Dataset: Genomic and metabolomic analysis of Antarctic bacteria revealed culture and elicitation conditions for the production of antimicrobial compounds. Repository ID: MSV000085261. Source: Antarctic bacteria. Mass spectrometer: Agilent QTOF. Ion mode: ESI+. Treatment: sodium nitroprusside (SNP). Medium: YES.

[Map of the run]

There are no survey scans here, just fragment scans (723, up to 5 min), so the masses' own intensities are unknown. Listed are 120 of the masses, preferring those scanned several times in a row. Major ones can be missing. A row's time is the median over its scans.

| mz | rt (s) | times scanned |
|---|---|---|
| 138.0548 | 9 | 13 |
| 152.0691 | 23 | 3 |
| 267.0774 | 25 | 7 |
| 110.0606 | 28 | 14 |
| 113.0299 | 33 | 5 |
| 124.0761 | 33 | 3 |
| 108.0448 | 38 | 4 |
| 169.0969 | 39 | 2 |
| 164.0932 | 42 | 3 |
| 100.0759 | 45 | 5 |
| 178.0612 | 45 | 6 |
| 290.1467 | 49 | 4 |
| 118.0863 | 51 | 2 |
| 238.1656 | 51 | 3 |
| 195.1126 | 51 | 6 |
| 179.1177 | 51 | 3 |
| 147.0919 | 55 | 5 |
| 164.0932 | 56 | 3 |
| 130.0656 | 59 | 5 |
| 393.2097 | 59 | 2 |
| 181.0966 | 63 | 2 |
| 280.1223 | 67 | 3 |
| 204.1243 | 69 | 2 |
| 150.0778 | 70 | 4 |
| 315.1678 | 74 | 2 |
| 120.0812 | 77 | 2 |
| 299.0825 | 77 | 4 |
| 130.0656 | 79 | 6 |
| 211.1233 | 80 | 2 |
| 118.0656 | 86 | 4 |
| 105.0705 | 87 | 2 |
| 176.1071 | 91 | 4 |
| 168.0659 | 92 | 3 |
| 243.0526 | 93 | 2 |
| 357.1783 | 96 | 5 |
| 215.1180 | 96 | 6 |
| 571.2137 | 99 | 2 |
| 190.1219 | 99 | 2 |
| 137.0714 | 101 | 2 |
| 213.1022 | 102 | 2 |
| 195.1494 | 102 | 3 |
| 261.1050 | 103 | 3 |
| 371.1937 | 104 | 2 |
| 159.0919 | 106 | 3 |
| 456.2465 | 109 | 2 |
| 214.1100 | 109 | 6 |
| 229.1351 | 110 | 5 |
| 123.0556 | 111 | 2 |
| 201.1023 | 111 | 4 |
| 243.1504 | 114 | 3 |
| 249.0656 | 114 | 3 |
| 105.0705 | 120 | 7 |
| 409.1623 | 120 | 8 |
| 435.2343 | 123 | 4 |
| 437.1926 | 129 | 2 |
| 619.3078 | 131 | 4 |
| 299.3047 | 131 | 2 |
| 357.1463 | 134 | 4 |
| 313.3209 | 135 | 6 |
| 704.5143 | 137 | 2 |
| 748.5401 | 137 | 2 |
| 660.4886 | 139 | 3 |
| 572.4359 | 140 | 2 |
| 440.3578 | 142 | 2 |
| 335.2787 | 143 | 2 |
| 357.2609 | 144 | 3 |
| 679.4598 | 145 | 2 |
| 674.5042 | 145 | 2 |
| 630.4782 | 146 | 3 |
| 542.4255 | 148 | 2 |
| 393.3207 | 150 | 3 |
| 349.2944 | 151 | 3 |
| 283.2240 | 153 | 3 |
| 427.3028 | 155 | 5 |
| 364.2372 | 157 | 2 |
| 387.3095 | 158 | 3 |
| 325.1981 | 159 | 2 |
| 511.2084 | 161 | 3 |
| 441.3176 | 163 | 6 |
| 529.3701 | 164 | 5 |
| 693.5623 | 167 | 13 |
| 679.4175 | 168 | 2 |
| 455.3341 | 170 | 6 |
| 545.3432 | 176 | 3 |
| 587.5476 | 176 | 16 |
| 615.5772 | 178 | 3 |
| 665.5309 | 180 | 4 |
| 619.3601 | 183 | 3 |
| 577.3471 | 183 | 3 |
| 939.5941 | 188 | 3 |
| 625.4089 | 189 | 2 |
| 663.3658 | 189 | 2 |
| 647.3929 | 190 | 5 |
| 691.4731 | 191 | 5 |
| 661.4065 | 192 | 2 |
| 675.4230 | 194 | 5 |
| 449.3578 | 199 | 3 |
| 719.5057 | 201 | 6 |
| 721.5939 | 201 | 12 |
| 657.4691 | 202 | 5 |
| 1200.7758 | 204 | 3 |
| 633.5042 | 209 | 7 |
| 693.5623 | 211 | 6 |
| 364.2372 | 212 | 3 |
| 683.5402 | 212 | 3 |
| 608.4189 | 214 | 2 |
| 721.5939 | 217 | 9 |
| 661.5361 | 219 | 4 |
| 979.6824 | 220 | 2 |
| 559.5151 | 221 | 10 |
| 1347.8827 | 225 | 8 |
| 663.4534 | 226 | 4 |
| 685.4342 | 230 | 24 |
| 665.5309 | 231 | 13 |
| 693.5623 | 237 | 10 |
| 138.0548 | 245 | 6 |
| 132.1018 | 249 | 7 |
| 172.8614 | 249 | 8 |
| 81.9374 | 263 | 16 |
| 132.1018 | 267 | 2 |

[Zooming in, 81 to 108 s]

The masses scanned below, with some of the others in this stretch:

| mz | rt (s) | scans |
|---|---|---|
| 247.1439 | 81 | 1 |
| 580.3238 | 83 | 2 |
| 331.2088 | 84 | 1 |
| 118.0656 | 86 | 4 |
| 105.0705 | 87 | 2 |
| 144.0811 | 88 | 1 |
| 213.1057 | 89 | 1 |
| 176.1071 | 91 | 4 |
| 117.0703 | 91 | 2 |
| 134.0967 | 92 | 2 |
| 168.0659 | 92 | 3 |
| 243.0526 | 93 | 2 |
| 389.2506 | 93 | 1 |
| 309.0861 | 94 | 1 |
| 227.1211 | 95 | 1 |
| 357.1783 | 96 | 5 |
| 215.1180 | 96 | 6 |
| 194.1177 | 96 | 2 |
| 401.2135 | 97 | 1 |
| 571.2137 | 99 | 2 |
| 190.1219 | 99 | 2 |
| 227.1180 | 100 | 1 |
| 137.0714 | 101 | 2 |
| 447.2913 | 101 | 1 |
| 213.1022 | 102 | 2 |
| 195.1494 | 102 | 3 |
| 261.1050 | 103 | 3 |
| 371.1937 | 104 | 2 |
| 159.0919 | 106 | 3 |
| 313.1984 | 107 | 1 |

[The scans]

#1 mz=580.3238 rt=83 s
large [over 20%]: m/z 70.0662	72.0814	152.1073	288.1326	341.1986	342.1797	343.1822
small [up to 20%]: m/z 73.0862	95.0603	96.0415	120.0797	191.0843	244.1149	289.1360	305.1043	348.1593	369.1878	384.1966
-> Fragments with one fitting formula: 95.0603 C5H7N2+, 72.0814 C4H10N+, 70.0662 C4H8N+.

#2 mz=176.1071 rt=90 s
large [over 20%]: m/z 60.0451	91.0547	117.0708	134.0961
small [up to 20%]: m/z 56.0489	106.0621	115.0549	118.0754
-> The ion is C11H14NO+. Confidence 1.00.
Ranked candidates for C11H13NO [M+H]+:
  4-benzyl-2-methyl-4,5-dihydro-1,3-oxazole, CC1=NC(Cc2ccccc2)CO1, p=13%
  something else, p=87%
Assigned peaks:
  56.0489 = C3H6N+
  60.0451 = C2H6NO+
  91.0547 = C7H7+ loss of C4H7NO
  115.0549 = C9H7+ loss of C2H7NO
  117.0708 = C9H9+ loss of C2H5NO
  134.0961 = C9H12N+ loss of C2H2O

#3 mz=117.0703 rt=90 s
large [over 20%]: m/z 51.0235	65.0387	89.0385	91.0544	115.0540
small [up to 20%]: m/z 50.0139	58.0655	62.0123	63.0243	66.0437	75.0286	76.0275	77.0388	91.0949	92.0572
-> The ion is C9H9+. Confidence 0.90.
Assigned peaks:
  51.0235 = C4H3+ loss of C5H6
  63.0243 = C5H3+ loss of C4H6
  65.0387 = C5H5+ loss of C4H4
  77.0388 = C6H5+ loss of C3H4
  89.0385 = C7H5+ loss of C2H4
  91.0544 = C7H7+ loss of C2H2

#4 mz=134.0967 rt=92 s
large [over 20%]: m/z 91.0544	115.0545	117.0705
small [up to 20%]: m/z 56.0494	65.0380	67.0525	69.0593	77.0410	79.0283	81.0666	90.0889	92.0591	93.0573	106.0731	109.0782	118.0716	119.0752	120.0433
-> The ion is C9H12N+. Confidence 1.00.
Assigned peaks:
  56.0494 = C3H6N+ loss of C6H6
  65.0380 = C5H5+ loss of C4H7N
  67.0525 = C5H7+ loss of C4H5N
  91.0544 = C7H7+ loss of C2H5N
  117.0705 = C9H9+ loss of NH3

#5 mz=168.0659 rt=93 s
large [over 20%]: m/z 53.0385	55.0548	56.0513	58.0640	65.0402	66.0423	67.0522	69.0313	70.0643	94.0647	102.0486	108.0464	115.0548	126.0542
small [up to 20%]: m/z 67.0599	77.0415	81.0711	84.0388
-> Ion C8H10NO3+, likely [M+H]+ of C8H9NO3; structure open. Confidence 0.93.
Assigned peaks:
  53.0385 = C4H5+
  55.0548 = C4H7+
  70.0643 = C4H8N+ loss of C4H2O3
  81.0711 = C6H9+ loss of C2HNO3
  94.0647 = C6H8N+ loss of C2H2O3
  126.0542 = C6H8NO2+ loss of C2H2O

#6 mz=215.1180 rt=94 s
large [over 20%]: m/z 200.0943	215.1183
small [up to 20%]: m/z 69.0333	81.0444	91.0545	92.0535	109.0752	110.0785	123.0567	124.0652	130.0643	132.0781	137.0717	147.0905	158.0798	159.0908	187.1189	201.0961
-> Ion C13H15N2O+, likely [M+H]+ of C13H14N2O; structure open. Confidence 0.94.
Assigned peaks:
  69.0333 = C4H5O+
  81.0444 = C4H5N2+
  91.0545 = C7H7+
  109.0752 = C6H9N2+
  130.0643 = C9H8N+ loss of C4H7NO
  137.0717 = C7H9N2O+ loss of C6H6
  147.0905 = C9H11N2+ loss of C4H4O
  159.0908 = C10H11N2+ loss of C3H4O
  215.1183 = C13H15N2O+ precursor

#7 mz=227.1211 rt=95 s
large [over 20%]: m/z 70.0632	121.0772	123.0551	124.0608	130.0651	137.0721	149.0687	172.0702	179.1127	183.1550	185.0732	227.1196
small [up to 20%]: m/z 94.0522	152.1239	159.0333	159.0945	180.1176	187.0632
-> Losses from the precursor: C3H6 to 185.0732.

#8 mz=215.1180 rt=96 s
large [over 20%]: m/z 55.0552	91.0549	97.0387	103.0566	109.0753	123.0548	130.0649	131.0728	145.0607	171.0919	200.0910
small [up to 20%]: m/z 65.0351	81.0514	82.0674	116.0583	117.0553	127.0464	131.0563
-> Ion formula probably C13H15N2O+. Confidence 0.59.
Ranked candidates for C13H14N2O [M+H]+:
  1-benzyl-4H-pyridine-3-carboxamide, NC(=O)C1=CN(Cc2ccccc2)C=CC1, p=14%
  something else, p=86%
Assigned peaks:
  55.0552 = C4H7+
  91.0549 = C7H7+
  97.0387 = C4H5N2O+
  109.0753 = C6H9N2+
  123.0548 = C6H7N2O+ loss of C7H8
  130.0649 = C9H8N+ loss of C4H7NO
  171.0919 = C11H11N2+ loss of C2H4O

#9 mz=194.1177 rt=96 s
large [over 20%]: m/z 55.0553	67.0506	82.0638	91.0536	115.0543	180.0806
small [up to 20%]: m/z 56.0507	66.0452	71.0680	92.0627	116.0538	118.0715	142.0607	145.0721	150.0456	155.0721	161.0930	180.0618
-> Ion formula probably C11H16NO2+. Confidence 0.88.
Assigned peaks:
  55.0553 = C4H7+
  56.0507 = C3H6N+
  82.0638 = C5H8N+
  91.0536 = C7H7+
  115.0543 = C9H7+

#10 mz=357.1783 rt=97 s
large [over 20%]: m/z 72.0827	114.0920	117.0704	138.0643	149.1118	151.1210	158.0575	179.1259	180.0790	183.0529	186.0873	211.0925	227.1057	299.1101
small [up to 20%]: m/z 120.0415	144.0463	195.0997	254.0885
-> Fragments with one fitting formula: 117.0704 C9H9+.

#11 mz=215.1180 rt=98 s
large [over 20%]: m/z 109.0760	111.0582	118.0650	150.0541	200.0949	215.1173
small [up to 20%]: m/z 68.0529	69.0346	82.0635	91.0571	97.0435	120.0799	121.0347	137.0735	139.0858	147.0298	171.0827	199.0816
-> Ion formula probably C13H15N2O+.

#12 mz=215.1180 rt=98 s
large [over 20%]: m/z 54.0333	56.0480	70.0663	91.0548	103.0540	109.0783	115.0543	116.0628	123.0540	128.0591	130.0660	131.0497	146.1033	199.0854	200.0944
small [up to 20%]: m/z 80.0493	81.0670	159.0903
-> Ion C13H15N2O+, likely [M+H]+ of C13H14N2O; structure open. A better scan would help confirm this. Confidence 0.89.
Assigned peaks:
  54.0333 = C3H4N+
  56.0480 = C3H6N+
  70.0663 = C4H8N+
  80.0493 = C5H6N+
  91.0548 = C7H7+
  103.0540 = C8H7+
  115.0543 = C9H7+
  123.0540 = C6H7N2O+ loss of C7H8
  130.0660 = C9H8N+ loss of C4H7NO
  131.0497 = C9H7O+ loss of C4H8N2
  159.0903 = C10H11N2+ loss of C3H4O
  199.0854 = C12H11N2O+ loss of CH4

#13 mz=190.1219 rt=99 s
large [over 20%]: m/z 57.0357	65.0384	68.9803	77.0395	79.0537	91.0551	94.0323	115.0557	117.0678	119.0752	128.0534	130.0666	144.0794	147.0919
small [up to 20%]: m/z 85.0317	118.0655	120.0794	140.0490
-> Ion formula probably C12H16NO+. Much of the strong signal is not assigned to this ion.

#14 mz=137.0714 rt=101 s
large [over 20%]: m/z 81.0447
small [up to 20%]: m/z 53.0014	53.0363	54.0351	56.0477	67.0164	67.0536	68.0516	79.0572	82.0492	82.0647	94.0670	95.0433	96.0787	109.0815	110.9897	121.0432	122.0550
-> Ion formula probably C7H9N2O+. Confidence 0.83.
Assigned peaks:
  53.0014 = C3HO+ loss of C4H8N2
  54.0351 = C3H4N+ loss of C4H5NO
  56.0477 = C3H6N+ loss of C4H3NO
  67.0164 = C4H3O+ loss of C3H6N2
  67.0536 = C5H7+ loss of C2H2N2O
  81.0447 = C4H5N2+ loss of C3H4O
  82.0647 = C5H8N+ loss of C2HNO

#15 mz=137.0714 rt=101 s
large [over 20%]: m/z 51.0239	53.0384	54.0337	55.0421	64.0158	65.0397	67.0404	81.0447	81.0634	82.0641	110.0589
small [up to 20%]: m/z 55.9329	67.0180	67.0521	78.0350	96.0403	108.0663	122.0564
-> Ion formula probably C7H9N2O+. Confidence 0.78.
Assigned peaks:
  51.0239 = C4H3+ loss of C3H6N2O
  53.0384 = C4H5+ loss of C3H4N2O
  54.0337 = C3H4N+ loss of C4H5NO
  65.0397 = C5H5+ loss of C2H4N2O
  67.0180 = C4H3O+ loss of C3H6N2
  78.0350 = C5H4N+ loss of C2H5NO
  81.0447 = C4H5N2+ loss of C3H4O
  82.0641 = C5H8N+ loss of C2HNO
  110.0589 = C6H8NO+ loss of HCN

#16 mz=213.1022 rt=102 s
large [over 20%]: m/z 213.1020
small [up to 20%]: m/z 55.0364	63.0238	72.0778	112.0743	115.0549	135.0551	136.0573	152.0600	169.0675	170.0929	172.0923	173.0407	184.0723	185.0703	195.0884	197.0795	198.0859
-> The ion is C13H13N2O+. A better scan would help confirm this. Confidence 0.90.
Assigned peaks:
  63.0238 = C5H3+
  115.0549 = C9H7+ loss of C4H6N2O
  135.0551 = C7H7N2O+ loss of C6H6
  185.0703 = C11H9N2O+ loss of C2H4
  213.1020 = C13H13N2O+ precursor

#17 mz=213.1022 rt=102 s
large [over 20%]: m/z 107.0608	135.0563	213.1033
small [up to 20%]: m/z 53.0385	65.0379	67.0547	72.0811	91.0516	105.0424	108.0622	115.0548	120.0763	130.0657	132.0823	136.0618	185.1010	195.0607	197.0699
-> Ion C13H13N2O+, likely [M+H]+ of C13H12N2O; structure open. A better scan would help confirm this. Confidence 0.83.
Assigned peaks:
  53.0385 = C4H5+
  65.0379 = C5H5+
  67.0547 = C5H7+
  107.0608 = C6H7N2+
  115.0548 = C9H7+ loss of C4H6N2O
  130.0657 = C9H8N+ loss of C4H5NO
  135.0563 = C7H7N2O+ loss of C6H6
  197.0699 = C12H9N2O+ loss of CH4
  213.1033 = C13H13N2O+ precursor

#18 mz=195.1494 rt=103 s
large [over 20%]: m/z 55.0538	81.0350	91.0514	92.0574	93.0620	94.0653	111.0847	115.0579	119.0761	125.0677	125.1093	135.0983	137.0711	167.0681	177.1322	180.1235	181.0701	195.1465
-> The ion is C11H19N2O+. A better scan would help confirm this. Much of the strong signal is not assigned to this ion.

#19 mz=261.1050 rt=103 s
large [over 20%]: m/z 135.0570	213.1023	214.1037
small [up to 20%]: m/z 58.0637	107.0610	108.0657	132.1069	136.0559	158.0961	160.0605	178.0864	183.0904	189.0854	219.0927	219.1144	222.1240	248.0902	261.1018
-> Ranked ion formulas (unconfirmed): C14H17N2OS+ 0.51. If C14H17N2OS+: assigned product ions: 219.0927 C12H15N2S+, 213.1023 C13H13N2O+, 183.0904 C12H11N2+, 158.0961 C11H12N+, 135.0570 C4H11N2OS+, 107.0610 C6H7N2+, 58.0637 C3H8N+. Losses from the precursor: CH4S to 213.1023.

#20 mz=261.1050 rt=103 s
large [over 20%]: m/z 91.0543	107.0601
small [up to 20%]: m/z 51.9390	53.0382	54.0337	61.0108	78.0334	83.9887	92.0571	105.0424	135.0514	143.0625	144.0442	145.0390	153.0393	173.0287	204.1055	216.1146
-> Ranked ion formulas (unconfirmed): C14H17N2OS+ 0.44. Fragments with one fitting formula: 91.0543 C7H7+, 54.0337 C3H4N+.

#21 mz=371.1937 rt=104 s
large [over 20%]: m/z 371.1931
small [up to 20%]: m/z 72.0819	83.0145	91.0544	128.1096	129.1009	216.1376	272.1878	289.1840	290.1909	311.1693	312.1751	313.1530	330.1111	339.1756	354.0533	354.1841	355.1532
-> Fragments with one fitting formula: 91.0544 C7H7+, 72.0819 C4H10N+.

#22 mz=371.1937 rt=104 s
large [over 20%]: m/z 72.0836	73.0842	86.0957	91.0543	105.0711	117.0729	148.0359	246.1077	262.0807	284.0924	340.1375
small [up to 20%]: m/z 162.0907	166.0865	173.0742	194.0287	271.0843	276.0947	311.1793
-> Fragments with one fitting formula: 91.0543 C7H7+, 86.0957 C5H12N+.

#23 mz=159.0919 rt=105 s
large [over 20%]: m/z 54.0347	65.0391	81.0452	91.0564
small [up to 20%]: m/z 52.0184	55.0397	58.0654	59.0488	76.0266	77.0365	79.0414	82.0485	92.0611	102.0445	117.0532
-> Tentatively 5-benzyl-1H-imidazole, c1ccc(Cc2cnc[nH]2)cc1 (C10H10N2, [M+H]+). A better scan would help confirm this. Confidence 0.57.
Ranked candidates for C10H10N2 [M+H]+:
  5-benzyl-1H-imidazole, c1ccc(Cc2cnc[nH]2)cc1, p=57%
  something else, p=43%
Assigned peaks:
  52.0184 = C3H2N+
  54.0347 = C3H4N+
  65.0391 = C5H5+ loss of C5H6N2
  81.0452 = C4H5N2+ loss of C6H6

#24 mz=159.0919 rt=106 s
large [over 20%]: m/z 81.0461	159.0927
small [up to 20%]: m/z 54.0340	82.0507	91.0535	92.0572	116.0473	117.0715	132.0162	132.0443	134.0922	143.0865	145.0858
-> The ion is C10H11N2+. A better scan would help confirm this.

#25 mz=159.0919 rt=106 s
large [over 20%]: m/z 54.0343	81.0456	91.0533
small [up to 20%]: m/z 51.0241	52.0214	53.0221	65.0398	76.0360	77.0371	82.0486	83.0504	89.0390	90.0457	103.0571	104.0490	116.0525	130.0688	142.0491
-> Tentatively 5-benzyl-1H-imidazole, c1ccc(Cc2cnc[nH]2)cc1 (C10H10N2, [M+H]+). A better scan would help confirm this. Confidence 0.59.
Ranked candidates for C10H10N2 [M+H]+:
  5-benzyl-1H-imidazole, c1ccc(Cc2cnc[nH]2)cc1, p=59%
  something else, p=41%
Assigned peaks:
  51.0241 = C4H3+
  54.0343 = C3H4N+
  65.0398 = C5H5+ loss of C5H6N2
  77.0371 = C6H5+ loss of C4H6N2
  81.0456 = C4H5N2+ loss of C6H6
  89.0390 = C7H5+ loss of C3H6N2
  91.0533 = C7H7+ loss of C3H4N2
  104.0490 = C7H6N+ loss of C3H5N

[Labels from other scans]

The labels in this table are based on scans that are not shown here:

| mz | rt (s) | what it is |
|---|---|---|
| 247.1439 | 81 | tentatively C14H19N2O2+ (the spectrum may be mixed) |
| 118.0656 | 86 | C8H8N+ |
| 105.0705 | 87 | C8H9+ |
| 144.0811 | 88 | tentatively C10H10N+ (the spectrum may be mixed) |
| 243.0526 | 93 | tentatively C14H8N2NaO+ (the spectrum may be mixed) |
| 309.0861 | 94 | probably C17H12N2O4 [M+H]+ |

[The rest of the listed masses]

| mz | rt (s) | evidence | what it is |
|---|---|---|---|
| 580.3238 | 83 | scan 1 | unknown |
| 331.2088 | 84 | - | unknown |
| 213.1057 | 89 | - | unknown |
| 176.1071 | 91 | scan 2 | C11H14NO+ |
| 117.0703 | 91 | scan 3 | C9H9+ |
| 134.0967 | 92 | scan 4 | C9H12N+ |
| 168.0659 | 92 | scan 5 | probably C8H9NO3 [M+H]+ |
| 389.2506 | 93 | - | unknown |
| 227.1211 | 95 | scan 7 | unknown |
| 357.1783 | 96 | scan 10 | unknown |
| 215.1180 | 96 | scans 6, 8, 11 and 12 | probably C13H14N2O [M+H]+ |
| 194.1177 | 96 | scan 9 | tentatively C11H16NO2+ |
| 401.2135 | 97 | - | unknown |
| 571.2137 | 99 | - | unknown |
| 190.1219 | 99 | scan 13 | tentatively C12H16NO+ (the spectrum may be mixed) |
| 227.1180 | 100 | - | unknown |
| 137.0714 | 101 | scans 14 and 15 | tentatively C7H9N2O+ |
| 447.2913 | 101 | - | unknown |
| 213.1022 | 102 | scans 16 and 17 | probably C13H12N2O [M+H]+ |
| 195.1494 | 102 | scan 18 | probably C11H19N2O+ (the spectrum may be mixed) |
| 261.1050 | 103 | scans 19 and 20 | unknown |
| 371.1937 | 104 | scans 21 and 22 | unknown |
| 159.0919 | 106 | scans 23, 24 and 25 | tentatively 5-benzyl-1H-imidazole, C10H10N2 [M+H]+ |
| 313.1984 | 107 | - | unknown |